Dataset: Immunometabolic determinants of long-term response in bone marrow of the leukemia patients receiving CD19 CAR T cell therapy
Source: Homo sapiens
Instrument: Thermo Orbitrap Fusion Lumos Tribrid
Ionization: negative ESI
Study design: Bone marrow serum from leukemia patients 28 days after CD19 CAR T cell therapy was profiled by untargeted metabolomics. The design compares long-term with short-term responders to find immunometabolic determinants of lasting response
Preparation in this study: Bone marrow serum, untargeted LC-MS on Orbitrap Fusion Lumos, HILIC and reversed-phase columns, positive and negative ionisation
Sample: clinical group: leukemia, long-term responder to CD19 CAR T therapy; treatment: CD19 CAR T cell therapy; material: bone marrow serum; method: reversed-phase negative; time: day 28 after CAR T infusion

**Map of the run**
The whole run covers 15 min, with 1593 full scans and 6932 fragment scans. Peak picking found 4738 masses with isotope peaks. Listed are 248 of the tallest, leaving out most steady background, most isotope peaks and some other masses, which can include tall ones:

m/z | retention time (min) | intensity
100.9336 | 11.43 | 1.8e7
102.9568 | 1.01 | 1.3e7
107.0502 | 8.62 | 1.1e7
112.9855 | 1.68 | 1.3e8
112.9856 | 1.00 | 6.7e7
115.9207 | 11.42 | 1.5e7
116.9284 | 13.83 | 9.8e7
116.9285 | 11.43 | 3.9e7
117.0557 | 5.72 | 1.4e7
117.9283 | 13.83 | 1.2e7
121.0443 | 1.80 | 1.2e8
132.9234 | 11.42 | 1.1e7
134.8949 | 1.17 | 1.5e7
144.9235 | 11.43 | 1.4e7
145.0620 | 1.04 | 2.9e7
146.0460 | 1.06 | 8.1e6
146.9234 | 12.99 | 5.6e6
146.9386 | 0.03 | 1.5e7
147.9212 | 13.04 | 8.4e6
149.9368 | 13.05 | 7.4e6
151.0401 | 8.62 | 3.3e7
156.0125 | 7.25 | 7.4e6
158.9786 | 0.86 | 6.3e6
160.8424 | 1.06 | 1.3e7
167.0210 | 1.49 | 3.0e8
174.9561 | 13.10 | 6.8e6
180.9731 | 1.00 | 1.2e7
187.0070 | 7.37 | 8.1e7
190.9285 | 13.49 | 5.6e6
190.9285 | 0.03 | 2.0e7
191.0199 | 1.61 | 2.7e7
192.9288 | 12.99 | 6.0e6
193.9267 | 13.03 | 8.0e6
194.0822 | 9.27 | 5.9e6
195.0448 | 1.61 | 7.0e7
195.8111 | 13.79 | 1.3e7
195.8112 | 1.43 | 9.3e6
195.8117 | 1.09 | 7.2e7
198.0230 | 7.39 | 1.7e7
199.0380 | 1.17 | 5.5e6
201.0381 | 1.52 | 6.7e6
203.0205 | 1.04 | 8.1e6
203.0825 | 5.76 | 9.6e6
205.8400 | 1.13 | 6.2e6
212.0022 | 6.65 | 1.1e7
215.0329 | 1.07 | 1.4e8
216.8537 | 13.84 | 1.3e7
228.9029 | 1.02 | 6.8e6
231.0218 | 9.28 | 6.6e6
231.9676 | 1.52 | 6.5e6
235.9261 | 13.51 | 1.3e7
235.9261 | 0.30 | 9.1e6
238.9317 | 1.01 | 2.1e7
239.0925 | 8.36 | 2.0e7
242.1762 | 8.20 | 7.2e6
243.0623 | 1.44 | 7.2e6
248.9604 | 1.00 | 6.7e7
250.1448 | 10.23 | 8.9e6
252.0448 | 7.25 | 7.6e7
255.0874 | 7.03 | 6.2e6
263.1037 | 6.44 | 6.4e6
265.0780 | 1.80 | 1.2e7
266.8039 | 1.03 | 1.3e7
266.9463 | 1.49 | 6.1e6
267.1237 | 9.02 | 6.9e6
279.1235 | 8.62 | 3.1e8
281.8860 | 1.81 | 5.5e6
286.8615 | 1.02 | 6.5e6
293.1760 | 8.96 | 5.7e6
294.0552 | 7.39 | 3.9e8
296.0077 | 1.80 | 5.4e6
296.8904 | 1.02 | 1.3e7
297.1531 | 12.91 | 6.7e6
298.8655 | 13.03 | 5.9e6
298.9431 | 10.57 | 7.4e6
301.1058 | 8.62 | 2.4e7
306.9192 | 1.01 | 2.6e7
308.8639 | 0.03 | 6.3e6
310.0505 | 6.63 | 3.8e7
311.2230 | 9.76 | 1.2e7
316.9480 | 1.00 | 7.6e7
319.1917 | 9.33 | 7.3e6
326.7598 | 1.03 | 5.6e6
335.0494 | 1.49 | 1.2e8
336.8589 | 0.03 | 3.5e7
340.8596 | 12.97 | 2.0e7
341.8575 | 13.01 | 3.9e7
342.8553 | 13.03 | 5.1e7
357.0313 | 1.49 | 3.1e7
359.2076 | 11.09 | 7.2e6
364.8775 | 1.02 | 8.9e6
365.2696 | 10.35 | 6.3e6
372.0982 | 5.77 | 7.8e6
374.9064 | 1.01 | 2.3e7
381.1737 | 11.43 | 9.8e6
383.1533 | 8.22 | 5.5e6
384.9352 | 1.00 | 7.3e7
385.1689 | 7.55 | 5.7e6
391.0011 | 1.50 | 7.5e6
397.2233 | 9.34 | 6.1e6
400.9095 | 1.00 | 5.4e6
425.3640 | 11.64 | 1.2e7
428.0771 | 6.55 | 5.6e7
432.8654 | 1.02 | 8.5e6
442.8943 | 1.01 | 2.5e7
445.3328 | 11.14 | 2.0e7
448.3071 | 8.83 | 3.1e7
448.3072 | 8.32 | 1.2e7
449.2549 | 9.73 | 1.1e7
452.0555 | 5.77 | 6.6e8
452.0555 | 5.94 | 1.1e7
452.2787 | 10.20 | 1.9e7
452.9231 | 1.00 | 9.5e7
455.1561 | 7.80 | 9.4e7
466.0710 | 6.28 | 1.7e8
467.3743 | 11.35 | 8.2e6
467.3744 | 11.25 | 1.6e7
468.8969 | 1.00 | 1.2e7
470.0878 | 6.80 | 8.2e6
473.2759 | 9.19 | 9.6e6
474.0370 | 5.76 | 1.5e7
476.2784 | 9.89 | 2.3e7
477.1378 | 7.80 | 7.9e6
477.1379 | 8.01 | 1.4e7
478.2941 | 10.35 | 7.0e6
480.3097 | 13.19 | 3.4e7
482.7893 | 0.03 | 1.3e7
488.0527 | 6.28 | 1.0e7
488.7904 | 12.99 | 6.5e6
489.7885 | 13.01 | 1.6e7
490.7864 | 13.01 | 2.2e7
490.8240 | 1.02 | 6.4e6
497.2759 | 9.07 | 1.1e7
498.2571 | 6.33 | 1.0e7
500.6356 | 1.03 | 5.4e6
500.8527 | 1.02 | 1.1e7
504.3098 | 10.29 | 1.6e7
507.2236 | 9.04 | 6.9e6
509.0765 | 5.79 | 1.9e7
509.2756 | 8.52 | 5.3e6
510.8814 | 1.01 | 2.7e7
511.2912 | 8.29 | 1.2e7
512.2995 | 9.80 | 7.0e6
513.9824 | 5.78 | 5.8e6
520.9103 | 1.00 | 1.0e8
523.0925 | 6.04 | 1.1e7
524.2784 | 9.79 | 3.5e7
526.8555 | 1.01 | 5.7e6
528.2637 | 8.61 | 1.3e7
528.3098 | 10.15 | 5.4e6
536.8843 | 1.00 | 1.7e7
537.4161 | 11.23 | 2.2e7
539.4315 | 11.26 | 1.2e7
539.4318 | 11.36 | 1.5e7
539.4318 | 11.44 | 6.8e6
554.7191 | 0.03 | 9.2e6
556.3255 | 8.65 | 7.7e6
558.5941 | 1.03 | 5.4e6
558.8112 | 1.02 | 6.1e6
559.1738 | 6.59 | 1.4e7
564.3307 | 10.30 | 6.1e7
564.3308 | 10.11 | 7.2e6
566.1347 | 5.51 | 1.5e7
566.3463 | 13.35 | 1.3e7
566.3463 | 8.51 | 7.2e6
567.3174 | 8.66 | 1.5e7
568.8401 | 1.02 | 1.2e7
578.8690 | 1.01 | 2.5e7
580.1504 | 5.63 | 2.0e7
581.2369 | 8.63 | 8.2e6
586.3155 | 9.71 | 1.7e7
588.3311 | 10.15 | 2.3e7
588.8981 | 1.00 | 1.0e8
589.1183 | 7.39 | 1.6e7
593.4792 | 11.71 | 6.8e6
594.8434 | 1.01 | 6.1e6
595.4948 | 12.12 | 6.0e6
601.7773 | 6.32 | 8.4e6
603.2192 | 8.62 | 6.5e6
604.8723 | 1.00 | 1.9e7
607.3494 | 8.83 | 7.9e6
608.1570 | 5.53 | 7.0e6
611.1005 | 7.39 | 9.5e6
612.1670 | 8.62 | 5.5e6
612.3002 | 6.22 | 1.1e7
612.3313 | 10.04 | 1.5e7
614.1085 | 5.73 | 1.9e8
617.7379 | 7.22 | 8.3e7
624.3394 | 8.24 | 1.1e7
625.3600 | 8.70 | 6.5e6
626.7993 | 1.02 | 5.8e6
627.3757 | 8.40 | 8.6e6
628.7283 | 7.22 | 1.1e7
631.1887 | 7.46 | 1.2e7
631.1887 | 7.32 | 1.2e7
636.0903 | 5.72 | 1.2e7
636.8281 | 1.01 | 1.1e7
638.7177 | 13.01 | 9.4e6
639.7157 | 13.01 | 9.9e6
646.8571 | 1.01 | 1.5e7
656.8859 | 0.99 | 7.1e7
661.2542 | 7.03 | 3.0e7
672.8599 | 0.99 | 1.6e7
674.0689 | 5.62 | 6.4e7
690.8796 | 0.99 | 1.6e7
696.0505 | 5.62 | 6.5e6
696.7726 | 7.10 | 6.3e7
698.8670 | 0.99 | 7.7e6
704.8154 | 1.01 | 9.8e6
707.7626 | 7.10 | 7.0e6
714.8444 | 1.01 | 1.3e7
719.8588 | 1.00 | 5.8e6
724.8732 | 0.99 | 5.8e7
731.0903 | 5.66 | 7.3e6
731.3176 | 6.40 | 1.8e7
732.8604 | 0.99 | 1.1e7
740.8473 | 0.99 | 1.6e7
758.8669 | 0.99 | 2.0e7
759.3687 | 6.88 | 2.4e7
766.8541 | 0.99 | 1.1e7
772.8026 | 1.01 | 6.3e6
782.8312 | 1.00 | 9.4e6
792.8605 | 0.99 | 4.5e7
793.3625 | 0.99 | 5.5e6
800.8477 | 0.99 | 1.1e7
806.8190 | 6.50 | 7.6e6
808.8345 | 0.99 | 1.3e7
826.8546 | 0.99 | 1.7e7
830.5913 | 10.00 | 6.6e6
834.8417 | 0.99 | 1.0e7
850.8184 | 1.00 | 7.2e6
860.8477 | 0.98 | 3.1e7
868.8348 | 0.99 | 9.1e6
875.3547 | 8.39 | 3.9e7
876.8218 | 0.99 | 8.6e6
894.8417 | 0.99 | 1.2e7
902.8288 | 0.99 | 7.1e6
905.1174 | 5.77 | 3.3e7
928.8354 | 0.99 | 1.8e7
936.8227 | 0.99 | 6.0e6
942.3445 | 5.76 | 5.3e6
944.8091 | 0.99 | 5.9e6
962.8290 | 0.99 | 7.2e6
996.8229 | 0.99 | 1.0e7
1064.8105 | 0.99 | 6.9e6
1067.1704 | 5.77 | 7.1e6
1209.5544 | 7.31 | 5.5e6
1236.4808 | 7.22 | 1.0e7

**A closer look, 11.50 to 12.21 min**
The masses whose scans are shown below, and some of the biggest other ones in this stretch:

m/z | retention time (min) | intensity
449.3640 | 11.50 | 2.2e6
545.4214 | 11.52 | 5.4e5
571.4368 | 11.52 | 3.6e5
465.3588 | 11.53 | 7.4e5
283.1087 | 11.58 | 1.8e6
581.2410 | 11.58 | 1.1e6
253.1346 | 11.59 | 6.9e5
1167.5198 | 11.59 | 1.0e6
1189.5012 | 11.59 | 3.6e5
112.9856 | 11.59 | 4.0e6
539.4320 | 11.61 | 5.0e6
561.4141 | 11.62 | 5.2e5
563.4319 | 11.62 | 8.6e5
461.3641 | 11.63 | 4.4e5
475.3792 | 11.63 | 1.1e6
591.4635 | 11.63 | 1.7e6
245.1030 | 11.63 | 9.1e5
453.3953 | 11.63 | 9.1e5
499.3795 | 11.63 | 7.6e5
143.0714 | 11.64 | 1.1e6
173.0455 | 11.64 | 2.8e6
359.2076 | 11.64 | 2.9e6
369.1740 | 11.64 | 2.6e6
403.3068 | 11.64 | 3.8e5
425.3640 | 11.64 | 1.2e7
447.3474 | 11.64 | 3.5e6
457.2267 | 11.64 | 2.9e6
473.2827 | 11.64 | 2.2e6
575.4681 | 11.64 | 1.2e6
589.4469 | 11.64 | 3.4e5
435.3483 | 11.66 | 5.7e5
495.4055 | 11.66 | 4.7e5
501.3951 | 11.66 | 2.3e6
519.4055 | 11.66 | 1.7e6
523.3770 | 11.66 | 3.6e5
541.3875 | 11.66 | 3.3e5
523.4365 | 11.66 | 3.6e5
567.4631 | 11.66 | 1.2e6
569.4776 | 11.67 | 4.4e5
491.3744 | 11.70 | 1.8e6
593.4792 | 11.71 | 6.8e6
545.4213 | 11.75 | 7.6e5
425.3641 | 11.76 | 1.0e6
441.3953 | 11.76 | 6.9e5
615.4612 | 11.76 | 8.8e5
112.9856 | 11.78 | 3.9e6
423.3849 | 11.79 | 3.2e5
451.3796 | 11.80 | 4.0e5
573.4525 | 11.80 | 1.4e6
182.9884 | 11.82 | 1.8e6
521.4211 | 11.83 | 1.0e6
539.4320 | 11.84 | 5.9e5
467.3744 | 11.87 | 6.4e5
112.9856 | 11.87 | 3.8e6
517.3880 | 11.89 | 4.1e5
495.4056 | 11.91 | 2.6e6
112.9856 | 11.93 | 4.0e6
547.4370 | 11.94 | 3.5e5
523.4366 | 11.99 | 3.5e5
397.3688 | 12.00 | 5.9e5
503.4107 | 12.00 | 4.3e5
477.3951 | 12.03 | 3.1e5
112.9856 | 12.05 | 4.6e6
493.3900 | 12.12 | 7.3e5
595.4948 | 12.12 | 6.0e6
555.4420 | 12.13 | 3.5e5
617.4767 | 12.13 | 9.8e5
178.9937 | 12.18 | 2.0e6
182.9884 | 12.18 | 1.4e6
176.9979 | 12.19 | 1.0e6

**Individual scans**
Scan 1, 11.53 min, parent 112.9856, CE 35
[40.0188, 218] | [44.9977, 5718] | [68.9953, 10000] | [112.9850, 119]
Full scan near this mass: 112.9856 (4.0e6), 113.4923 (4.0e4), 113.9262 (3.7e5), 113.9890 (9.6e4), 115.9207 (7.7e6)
The ion is C2F3O2-. Class: Carboxylic acids and derivatives. May be an in-source fragment.
Peak assignments:
- 112.9850 C2F3O2- (precursor)
- 68.9953 CF3- (loss of CO2)

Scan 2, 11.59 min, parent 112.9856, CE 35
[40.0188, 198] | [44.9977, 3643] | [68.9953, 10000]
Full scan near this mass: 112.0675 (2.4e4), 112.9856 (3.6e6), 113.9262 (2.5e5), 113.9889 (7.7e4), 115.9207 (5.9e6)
The ion is C2F3O2-. May be an in-source fragment.
Peak assignments:
- 68.9953 CF3- (loss of CO2)

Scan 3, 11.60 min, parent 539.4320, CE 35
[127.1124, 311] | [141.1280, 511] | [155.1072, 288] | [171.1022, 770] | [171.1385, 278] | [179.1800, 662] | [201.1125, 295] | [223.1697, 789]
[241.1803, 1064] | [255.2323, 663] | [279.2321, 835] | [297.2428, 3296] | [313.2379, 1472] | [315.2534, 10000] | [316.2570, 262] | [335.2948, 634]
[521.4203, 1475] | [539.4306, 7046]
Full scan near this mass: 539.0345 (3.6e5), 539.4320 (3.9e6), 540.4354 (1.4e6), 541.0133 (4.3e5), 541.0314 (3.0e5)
C32H59O6-; most likely C32H60O6 as [M-H]-. No structure assigned.
Peak assignments:
- 539.4306 C32H59O6- (precursor)
- 315.2534 C18H35O4-
- 297.2428 C18H33O3-
- 279.2321 C18H31O2-
- 255.2323 C16H31O2-
- 241.1803 C14H25O3-
- 223.1697 C14H23O2-
- 179.1800 C13H23-
- 171.1022 C9H15O3-
- 141.1280 C9H17O-

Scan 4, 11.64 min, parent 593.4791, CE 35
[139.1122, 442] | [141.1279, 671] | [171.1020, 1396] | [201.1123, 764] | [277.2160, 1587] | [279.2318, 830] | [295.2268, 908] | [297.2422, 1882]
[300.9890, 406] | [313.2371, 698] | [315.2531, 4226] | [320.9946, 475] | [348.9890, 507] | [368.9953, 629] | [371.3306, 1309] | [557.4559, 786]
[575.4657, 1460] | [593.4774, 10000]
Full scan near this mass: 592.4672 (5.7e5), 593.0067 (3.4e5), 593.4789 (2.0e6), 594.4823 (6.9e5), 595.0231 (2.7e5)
C36H65O6-; most likely C36H66O6 as [M-H]-. No structure assigned.
Peak assignments:
- 593.4774 C36H65O6- (precursor)
- 575.4657 C36H63O5- (loss of H2O)
- 557.4559 C36H61O4- (loss of 2 H2O)
- 371.3306 C26H43O-
- 315.2531 C18H35O4-
- 313.2371 C18H33O4-
- 297.2422 C18H33O3-
- 295.2268 C18H31O3-
- 279.2318 C18H31O2-
- 277.2160 C18H29O2-
- 201.1123 C10H17O4-
- 171.1020 C9H15O3-
- 141.1279 C9H17O-
- 139.1122 C9H15O-

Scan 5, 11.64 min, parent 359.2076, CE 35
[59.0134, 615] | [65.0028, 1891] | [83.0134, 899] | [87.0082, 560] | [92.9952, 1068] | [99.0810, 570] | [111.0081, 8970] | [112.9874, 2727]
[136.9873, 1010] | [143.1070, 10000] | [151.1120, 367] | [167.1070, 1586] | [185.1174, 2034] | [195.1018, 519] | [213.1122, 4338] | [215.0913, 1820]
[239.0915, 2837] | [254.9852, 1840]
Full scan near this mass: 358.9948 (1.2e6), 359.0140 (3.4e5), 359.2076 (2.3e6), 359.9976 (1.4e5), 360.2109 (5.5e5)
C18H31O7-; most likely C18H32O7 as [M-H]-. No structure assigned.
Peak assignments:
- 215.0913 C10H15O5- (loss of C8H16O2)
- 213.1122 C11H17O4- (loss of C7H14O3)
- 195.1018 C11H15O3- (loss of C7H16O4)
- 185.1174 C10H17O3- (loss of C8H14O4)
- 167.1070 C10H15O2- (loss of C8H16O5)
- 143.1070 C8H15O2-
- 112.9874 C4HO4-
- 111.0081 C5H3O3-
- 99.0810 C6H11O-
- 87.0082 C3H3O3-
- 83.0134 C4H3O2-
- 65.0028 C4HO-
- 59.0134 C2H3O2-
Ranked candidates for C18H32O7 [M-H]-:
- CCCCCCOC(=O)CC(O)(CC(=O)OCCCCCC)C(=O)O, p=0.44
- 5-hexoxy-3-hexoxycarbonyl-3-hydroxy-5-oxopentanoic acid, CCCCCCOC(=O)CC(O)(CC(=O)O)C(=O)OCCCCCC, p=0.05
- something else, p=0.51

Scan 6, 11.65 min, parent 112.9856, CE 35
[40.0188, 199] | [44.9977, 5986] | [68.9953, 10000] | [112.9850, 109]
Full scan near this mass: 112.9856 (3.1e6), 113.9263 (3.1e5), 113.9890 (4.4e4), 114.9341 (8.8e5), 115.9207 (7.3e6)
The ion is C2F3O2-. Class: Carboxylic acids and derivatives. May be an in-source fragment.
Peak assignments:
- 112.9850 C2F3O2- (precursor)
- 68.9953 CF3- (loss of CO2)

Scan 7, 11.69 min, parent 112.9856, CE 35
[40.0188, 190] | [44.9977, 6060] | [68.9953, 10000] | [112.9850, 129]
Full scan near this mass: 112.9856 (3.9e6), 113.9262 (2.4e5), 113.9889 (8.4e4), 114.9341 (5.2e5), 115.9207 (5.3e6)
The ion is C2F3O2-. May be an in-source fragment.
Peak assignments:
- 112.9850 C2F3O2- (precursor)
- 68.9953 CF3- (loss of CO2)

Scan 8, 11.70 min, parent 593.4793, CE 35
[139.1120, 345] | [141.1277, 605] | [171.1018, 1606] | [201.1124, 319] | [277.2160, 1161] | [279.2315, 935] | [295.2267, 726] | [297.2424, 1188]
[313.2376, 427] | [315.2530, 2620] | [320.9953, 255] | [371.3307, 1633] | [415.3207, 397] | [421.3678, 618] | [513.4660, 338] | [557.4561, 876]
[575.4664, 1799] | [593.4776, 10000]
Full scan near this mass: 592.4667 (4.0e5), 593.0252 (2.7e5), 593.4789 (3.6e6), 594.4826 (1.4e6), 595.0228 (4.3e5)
C36H65O6-; most likely C36H66O6 as [M-H]-. No structure assigned.
Peak assignments:
- 593.4776 C36H65O6- (precursor)
- 575.4664 C36H63O5- (loss of H2O)
- 557.4561 C36H61O4- (loss of 2 H2O)
- 513.4660 C35H61O2- (loss of CH4O4)
- 371.3307 C26H43O-
- 315.2530 C18H35O4-
- 313.2376 C18H33O4-
- 297.2424 C18H33O3-
- 295.2267 C18H31O3-
- 279.2315 C18H31O2-
- 277.2160 C18H29O2-
- 201.1124 C10H17O4-
- 171.1018 C9H15O3-
- 141.1277 C9H17O-
- 139.1120 C9H15O-

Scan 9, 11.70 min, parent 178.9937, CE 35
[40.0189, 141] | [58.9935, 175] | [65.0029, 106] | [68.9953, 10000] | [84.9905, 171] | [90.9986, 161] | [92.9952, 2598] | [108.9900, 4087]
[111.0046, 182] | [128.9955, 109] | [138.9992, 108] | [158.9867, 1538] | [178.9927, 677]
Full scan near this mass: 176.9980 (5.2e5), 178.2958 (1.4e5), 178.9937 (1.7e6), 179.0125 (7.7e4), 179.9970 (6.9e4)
The ion is C4HF6O-.
Peak assignments:
- 178.9927 C4HF6O- (precursor)
- 158.9867 C4F5O- (loss of HF)
- 108.9900 C3F3O- (loss of CHF3)
- 92.9952 C3F3- (loss of CHF3O)
- 68.9953 CF3- (loss of C3HF3O)

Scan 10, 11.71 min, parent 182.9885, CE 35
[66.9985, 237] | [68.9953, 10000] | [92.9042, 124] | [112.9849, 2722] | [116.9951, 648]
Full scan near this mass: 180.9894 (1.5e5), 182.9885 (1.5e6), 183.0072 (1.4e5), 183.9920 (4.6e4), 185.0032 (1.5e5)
The ion is C3HF6O2-.
Peak assignments:
- 112.9849 C2F3O2- (loss of CHF3)
- 68.9953 CF3- (loss of C2HF3O2)

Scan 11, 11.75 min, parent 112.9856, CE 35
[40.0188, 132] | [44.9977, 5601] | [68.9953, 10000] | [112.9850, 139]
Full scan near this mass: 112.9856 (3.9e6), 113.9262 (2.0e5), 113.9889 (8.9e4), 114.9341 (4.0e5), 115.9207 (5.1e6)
The ion is C2F3O2-. May be an in-source fragment.
Peak assignments:
- 112.9850 C2F3O2- (precursor)
- 68.9953 CF3- (loss of CO2)

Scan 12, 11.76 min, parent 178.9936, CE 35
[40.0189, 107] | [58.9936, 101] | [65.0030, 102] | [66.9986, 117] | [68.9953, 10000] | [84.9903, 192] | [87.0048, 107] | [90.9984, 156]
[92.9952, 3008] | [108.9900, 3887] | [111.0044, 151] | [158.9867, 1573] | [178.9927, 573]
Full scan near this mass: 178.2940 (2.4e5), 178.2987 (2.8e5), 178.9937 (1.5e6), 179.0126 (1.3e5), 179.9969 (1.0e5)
The ion is C4HF6O-.
Peak assignments:
- 178.9927 C4HF6O- (precursor)
- 158.9867 C4F5O- (loss of HF)
- 108.9900 C3F3O- (loss of CHF3)
- 92.9952 C3F3- (loss of CHF3O)
- 68.9953 CF3- (loss of C3HF3O)

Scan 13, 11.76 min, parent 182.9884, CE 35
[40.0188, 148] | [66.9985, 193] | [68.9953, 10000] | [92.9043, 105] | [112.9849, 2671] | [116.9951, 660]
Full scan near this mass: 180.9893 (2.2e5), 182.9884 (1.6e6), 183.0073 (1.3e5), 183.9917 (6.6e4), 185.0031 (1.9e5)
The ion is C3HF6O2-.
Peak assignments:
- 112.9849 C2F3O2- (loss of CHF3)
- 68.9953 CF3- (loss of C2HF3O2)

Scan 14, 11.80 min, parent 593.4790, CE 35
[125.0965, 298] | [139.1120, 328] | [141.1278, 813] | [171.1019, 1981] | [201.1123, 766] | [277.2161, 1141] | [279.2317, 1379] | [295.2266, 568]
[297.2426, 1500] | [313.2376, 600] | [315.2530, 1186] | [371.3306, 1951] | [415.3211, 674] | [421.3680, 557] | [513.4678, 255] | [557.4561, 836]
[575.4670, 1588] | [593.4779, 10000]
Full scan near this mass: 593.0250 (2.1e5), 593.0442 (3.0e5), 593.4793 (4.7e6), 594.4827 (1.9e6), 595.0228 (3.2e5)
C36H65O6-; most likely C36H66O6 as [M-H]-. No structure assigned. Class: Fatty Acyls.
Peak assignments:
- 593.4779 C36H65O6- (precursor)
- 557.4561 C36H61O4- (loss of 2 H2O)
- 371.3306 C26H43O-
- 315.2530 C18H35O4-
- 313.2376 C18H33O4-
- 297.2426 C18H33O3-
- 295.2266 C18H31O3-
- 279.2317 C18H31O2-
- 277.2161 C18H29O2-
- 201.1123 C10H17O4-
- 171.1019 C9H15O3-
- 141.1278 C9H17O-
- 139.1120 C9H15O-
- 125.0965 C8H13O-

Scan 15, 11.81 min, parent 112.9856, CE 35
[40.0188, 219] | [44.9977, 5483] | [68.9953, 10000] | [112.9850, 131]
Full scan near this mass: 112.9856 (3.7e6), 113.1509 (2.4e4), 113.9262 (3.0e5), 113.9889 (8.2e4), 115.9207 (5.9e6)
The ion is C2F3O2-. May be an in-source fragment.
Peak assignments:
- 112.9850 C2F3O2- (precursor)
- 68.9953 CF3- (loss of CO2)

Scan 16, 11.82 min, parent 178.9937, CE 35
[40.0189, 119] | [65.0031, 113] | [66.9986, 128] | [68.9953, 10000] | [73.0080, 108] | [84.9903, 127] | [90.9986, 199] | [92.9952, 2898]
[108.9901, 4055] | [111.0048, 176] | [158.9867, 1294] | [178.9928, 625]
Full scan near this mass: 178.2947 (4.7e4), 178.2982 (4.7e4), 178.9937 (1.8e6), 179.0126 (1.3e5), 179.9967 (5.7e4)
The ion is C4HF6O-.
Peak assignments:
- 178.9928 C4HF6O- (precursor)
- 158.9867 C4F5O- (loss of HF)
- 108.9901 C3F3O- (loss of CHF3)
- 92.9952 C3F3- (loss of CHF3O)
- 68.9953 CF3- (loss of C3HF3O)

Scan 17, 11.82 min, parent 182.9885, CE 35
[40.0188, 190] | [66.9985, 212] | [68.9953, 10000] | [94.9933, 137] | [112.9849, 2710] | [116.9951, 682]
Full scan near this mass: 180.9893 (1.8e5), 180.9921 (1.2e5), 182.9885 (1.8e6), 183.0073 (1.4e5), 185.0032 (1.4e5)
The ion is C3HF6O2-.
Peak assignments:
- 112.9849 C2F3O2- (loss of CHF3)
- 68.9953 CF3- (loss of C2HF3O2)

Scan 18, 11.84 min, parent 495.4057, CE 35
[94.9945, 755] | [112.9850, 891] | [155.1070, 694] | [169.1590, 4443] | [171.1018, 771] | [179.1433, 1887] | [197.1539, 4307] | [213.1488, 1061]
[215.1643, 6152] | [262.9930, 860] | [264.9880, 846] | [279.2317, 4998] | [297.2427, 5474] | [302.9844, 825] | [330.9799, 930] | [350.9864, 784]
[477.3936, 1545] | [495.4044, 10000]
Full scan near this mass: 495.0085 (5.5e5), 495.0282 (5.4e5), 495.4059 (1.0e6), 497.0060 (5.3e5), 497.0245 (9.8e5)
The ion is C30H55O5-. Class: Fatty Acyls.
Peak assignments:
- 495.4044 C30H55O5- (precursor)
- 477.3936 C30H53O4- (loss of H2O)
- 297.2427 C18H33O3- (loss of C12H22O2)
- 279.2317 C18H31O2-
- 215.1643 C12H23O3-
- 213.1488 C12H21O3-
- 197.1539 C12H21O2-
- 179.1433 C12H19O-
- 171.1018 C9H15O3-
- 169.1590 C11H21O-
- 155.1070 C9H15O2-

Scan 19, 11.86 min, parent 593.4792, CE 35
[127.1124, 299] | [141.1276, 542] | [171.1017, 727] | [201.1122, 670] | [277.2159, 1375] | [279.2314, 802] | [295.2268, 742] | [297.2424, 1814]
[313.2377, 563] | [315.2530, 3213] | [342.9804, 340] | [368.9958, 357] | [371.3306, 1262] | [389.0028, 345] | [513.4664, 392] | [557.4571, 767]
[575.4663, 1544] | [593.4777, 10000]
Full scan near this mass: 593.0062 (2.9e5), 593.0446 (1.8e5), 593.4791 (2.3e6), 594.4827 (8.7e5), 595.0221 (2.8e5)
C36H65O6-; most likely C36H66O6 as [M-H]-. No structure assigned.
Peak assignments:
- 593.4777 C36H65O6- (precursor)
- 575.4663 C36H63O5- (loss of H2O)
- 513.4664 C35H61O2- (loss of CH4O4)
- 371.3306 C26H43O-
- 315.2530 C18H35O4-
- 313.2377 C18H33O4-
- 297.2424 C18H33O3-
- 295.2268 C18H31O3-
- 279.2314 C18H31O2-
- 277.2159 C18H29O2-
- 201.1122 C10H17O4-
- 171.1017 C9H15O3-
- 141.1276 C9H17O-
- 127.1124 C8H15O-

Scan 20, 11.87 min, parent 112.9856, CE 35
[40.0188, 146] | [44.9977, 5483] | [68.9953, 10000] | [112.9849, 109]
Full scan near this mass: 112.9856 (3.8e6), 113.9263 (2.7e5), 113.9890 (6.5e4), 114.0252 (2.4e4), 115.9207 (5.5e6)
The ion is C2F3O2-. May be an in-source fragment.
Peak assignments:
- 112.9849 C2F3O2- (precursor)
- 68.9953 CF3- (loss of CO2)

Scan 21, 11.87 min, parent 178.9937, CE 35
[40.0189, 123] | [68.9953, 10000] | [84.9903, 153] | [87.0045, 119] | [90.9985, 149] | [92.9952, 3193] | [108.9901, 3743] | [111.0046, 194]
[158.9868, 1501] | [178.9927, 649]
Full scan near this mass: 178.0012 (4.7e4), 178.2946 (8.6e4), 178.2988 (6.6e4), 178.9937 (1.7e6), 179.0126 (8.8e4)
The ion is C4HF6O-.
Peak assignments:
- 178.9927 C4HF6O- (precursor)
- 158.9868 C4F5O- (loss of HF)
- 108.9901 C3F3O- (loss of CHF3)
- 92.9952 C3F3- (loss of CHF3O)
- 68.9953 CF3- (loss of C3HF3O)

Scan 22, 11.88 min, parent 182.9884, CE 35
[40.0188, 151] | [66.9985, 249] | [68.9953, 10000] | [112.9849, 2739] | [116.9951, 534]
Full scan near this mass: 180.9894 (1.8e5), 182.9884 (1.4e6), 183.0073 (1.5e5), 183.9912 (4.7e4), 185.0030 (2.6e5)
The ion is C3HF6O2-.
Peak assignments:
- 112.9849 C2F3O2- (loss of CHF3)
- 68.9953 CF3- (loss of C2HF3O2)

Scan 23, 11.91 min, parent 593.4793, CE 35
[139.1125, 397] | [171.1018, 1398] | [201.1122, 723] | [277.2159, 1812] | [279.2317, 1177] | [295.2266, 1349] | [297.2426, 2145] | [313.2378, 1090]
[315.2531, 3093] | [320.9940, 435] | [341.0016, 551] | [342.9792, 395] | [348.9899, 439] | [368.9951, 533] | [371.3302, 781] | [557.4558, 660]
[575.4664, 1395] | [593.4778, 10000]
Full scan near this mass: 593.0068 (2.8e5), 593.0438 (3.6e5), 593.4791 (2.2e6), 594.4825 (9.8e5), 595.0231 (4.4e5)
C36H65O6-; most likely C36H66O6 as [M-H]-. No structure assigned. Class: Fatty Acyls.
Peak assignments:
- 593.4778 C36H65O6- (precursor)
- 575.4664 C36H63O5- (loss of H2O)
- 557.4558 C36H61O4- (loss of 2 H2O)
- 371.3302 C26H43O-
- 315.2531 C18H35O4-
- 297.2426 C18H33O3-
- 295.2266 C18H31O3-
- 279.2317 C18H31O2-
- 277.2159 C18H29O2-
- 201.1122 C10H17O4-
- 171.1018 C9H15O3-
- 139.1125 C9H15O-

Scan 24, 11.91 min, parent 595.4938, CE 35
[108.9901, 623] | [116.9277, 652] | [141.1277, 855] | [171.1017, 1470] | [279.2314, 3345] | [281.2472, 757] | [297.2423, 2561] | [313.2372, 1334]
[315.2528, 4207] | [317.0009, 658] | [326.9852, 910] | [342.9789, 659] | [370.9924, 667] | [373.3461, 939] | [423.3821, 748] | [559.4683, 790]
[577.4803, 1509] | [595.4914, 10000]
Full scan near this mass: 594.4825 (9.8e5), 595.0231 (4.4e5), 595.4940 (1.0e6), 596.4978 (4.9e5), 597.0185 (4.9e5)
The ion is C36H67O6-.
Peak assignments:
- 595.4914 C36H67O6- (precursor)
- 577.4803 C36H65O5- (loss of H2O)
- 423.3821 C27H51O3- (loss of C9H16O3)
- 373.3461 C26H45O-
- 315.2528 C18H35O4-
- 313.2372 C18H33O4-
- 297.2423 C18H33O3-
- 281.2472 C18H33O2-
- 279.2314 C18H31O2-
- 171.1017 C9H15O3-
- 141.1277 C9H17O-

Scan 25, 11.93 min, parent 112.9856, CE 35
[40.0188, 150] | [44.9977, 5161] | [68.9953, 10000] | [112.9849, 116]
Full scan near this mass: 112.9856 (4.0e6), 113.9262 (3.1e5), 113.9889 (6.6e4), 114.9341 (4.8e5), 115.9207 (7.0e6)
The ion is C2F3O2-. May be an in-source fragment.
Peak assignments:
- 112.9849 C2F3O2- (precursor)
- 68.9953 CF3- (loss of CO2)

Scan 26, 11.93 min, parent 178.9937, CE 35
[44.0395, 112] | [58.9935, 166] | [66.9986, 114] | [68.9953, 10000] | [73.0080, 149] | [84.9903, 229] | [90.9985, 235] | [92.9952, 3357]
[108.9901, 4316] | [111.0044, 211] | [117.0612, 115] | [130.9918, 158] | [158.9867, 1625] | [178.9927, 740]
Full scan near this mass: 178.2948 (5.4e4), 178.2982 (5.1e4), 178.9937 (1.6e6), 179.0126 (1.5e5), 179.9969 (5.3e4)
The ion is C4HF6O-.
Peak assignments:
- 178.9927 C4HF6O- (precursor)
- 158.9867 C4F5O- (loss of HF)
- 108.9901 C3F3O- (loss of CHF3)
- 92.9952 C3F3- (loss of CHF3O)
- 68.9953 CF3- (loss of C3HF3O)

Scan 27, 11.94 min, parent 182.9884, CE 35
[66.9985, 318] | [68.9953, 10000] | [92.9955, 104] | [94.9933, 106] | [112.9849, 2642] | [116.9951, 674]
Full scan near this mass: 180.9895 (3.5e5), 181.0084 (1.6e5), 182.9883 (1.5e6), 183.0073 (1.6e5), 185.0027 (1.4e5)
The ion is C3HF6O2-.
Peak assignments:
- 112.9849 C2F3O2- (loss of CHF3)
- 68.9953 CF3- (loss of C2HF3O2)

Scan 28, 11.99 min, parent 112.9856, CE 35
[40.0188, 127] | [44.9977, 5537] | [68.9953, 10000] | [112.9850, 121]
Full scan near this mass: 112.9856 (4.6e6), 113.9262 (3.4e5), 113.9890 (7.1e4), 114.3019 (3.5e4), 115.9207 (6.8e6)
The ion is C2F3O2-. May be an in-source fragment.
Peak assignments:
- 112.9850 C2F3O2- (precursor)
- 68.9953 CF3- (loss of CO2)

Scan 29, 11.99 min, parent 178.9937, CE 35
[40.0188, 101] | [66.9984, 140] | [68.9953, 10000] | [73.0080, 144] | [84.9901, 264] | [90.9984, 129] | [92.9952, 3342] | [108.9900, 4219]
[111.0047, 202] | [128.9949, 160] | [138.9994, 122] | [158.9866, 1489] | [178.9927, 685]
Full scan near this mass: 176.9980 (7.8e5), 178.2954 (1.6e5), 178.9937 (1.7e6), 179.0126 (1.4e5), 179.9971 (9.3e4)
The ion is C4HF6O-.
Peak assignments:
- 178.9927 C4HF6O- (precursor)
- 158.9866 C4F5O- (loss of HF)
- 108.9900 C3F3O- (loss of CHF3)
- 92.9952 C3F3- (loss of CHF3O)
- 68.9953 CF3- (loss of C3HF3O)

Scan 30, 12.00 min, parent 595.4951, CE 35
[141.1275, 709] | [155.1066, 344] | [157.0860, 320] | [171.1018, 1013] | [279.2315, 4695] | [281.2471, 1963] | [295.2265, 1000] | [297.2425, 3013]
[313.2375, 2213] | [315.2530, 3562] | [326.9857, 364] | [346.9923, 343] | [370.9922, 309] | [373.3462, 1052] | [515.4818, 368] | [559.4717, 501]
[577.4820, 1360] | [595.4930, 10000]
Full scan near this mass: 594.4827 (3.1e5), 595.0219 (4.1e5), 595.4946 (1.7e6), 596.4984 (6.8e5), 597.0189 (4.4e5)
The ion is C36H67O6-. Class: Fatty Acyls.
Peak assignments:
- 595.4930 C36H67O6- (precursor)
- 577.4820 C36H65O5- (loss of H2O)
- 559.4717 C36H63O4- (loss of 2 H2O)
- 515.4818 C35H63O2- (loss of CH4O4)
- 373.3462 C26H45O-
- 315.2530 C18H35O4-
- 313.2375 C18H33O4-
- 297.2425 C18H33O3-
- 295.2265 C18H31O3-
- 281.2471 C18H33O2-
- 279.2315 C18H31O2-
- 171.1018 C9H15O3-
- 157.0860 C8H13O3-
- 155.1066 C9H15O2-
- 141.1275 C9H17O-

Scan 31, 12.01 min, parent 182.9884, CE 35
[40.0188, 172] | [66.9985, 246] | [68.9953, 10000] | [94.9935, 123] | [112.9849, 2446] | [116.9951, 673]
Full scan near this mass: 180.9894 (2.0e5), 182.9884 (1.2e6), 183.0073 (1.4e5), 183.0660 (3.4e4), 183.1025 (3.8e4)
The ion is C3HF6O2-.
Peak assignments:
- 112.9849 C2F3O2- (loss of CHF3)
- 68.9953 CF3- (loss of C2HF3O2)

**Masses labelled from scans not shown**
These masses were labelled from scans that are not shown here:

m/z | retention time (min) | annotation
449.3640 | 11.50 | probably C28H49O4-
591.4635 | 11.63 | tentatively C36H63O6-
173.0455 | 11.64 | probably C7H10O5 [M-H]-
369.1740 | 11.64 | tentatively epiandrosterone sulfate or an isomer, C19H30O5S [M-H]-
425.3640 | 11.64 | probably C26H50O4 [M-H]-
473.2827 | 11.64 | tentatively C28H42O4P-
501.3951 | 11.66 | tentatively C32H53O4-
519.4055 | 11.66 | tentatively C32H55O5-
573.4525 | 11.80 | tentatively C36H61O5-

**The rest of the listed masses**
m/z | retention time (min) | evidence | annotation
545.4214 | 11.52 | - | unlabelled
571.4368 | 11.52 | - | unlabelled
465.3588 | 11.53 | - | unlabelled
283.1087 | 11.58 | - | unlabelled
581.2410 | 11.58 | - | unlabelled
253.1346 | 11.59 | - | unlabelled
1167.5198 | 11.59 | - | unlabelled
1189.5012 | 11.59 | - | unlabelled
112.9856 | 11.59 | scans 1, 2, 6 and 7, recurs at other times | C2F3O2- (perhaps background, or a peak's tail)
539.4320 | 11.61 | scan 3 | probably C32H60O6 [M-H]-
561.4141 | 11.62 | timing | probably [M+Na-2H]- of the molecule that gives 539.4320 (C32H60O6)
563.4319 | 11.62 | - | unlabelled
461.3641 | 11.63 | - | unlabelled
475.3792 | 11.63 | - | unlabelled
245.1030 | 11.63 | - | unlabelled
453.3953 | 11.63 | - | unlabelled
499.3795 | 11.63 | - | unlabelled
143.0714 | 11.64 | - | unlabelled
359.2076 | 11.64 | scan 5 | probably C18H32O7 [M-H]-
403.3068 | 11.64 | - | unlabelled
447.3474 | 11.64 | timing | probably [M+Na-2H]- of the molecule that gives 425.3640 (C26H50O4)
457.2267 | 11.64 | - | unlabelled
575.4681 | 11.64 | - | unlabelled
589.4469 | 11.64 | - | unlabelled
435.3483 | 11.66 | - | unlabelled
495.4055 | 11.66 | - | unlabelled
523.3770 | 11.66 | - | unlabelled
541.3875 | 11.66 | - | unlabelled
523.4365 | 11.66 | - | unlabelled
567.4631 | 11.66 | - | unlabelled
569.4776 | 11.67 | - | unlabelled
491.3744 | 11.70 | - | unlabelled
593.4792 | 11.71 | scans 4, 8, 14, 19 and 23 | probably C36H66O6 [M-H]-
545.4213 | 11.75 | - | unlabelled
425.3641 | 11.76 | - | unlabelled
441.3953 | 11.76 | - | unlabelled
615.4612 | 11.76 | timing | probably [M+Na-2H]- of the molecule that gives 593.4792 (C36H66O6)
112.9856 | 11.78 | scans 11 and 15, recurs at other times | C2F3O2- (perhaps background, or a peak's tail)
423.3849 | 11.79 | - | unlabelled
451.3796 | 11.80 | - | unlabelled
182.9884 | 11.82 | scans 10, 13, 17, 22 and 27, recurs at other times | C3HF6O2- (perhaps background, or a peak's tail)
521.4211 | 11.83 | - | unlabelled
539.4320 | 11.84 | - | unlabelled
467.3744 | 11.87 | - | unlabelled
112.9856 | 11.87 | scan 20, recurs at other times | C2F3O2- (perhaps background, or a peak's tail)
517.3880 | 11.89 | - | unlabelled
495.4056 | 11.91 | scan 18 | C30H55O5-
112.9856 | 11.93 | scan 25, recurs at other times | C2F3O2- (perhaps background, or a peak's tail)
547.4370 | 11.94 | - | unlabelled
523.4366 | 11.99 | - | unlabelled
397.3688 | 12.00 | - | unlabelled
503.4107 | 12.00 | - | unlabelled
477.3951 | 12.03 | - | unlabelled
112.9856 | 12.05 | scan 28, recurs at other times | C2F3O2- (perhaps background, or a peak's tail)
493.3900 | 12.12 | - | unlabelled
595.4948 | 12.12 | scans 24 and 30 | C36H67O6-
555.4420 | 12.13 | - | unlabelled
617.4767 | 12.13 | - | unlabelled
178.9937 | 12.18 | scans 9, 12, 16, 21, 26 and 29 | C4HF6O-
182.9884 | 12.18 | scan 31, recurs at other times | C3HF6O2- (perhaps background, or a peak's tail)
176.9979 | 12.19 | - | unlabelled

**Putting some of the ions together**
- At 11.61 min, 2 masses probably come from one molecule, C32H60O6: 539.4320 [M-H]- and 561.4141 [M+Na-2H]-.
- At 11.64 min, 2 masses probably come from one molecule, C26H50O4: 425.3640 [M-H]- and 447.3474 [M+Na-2H]-.
- At 11.71 min, 2 masses probably come from one molecule, C36H66O6: 593.4792 [M-H]- and 615.4612 [M+Na-2H]-.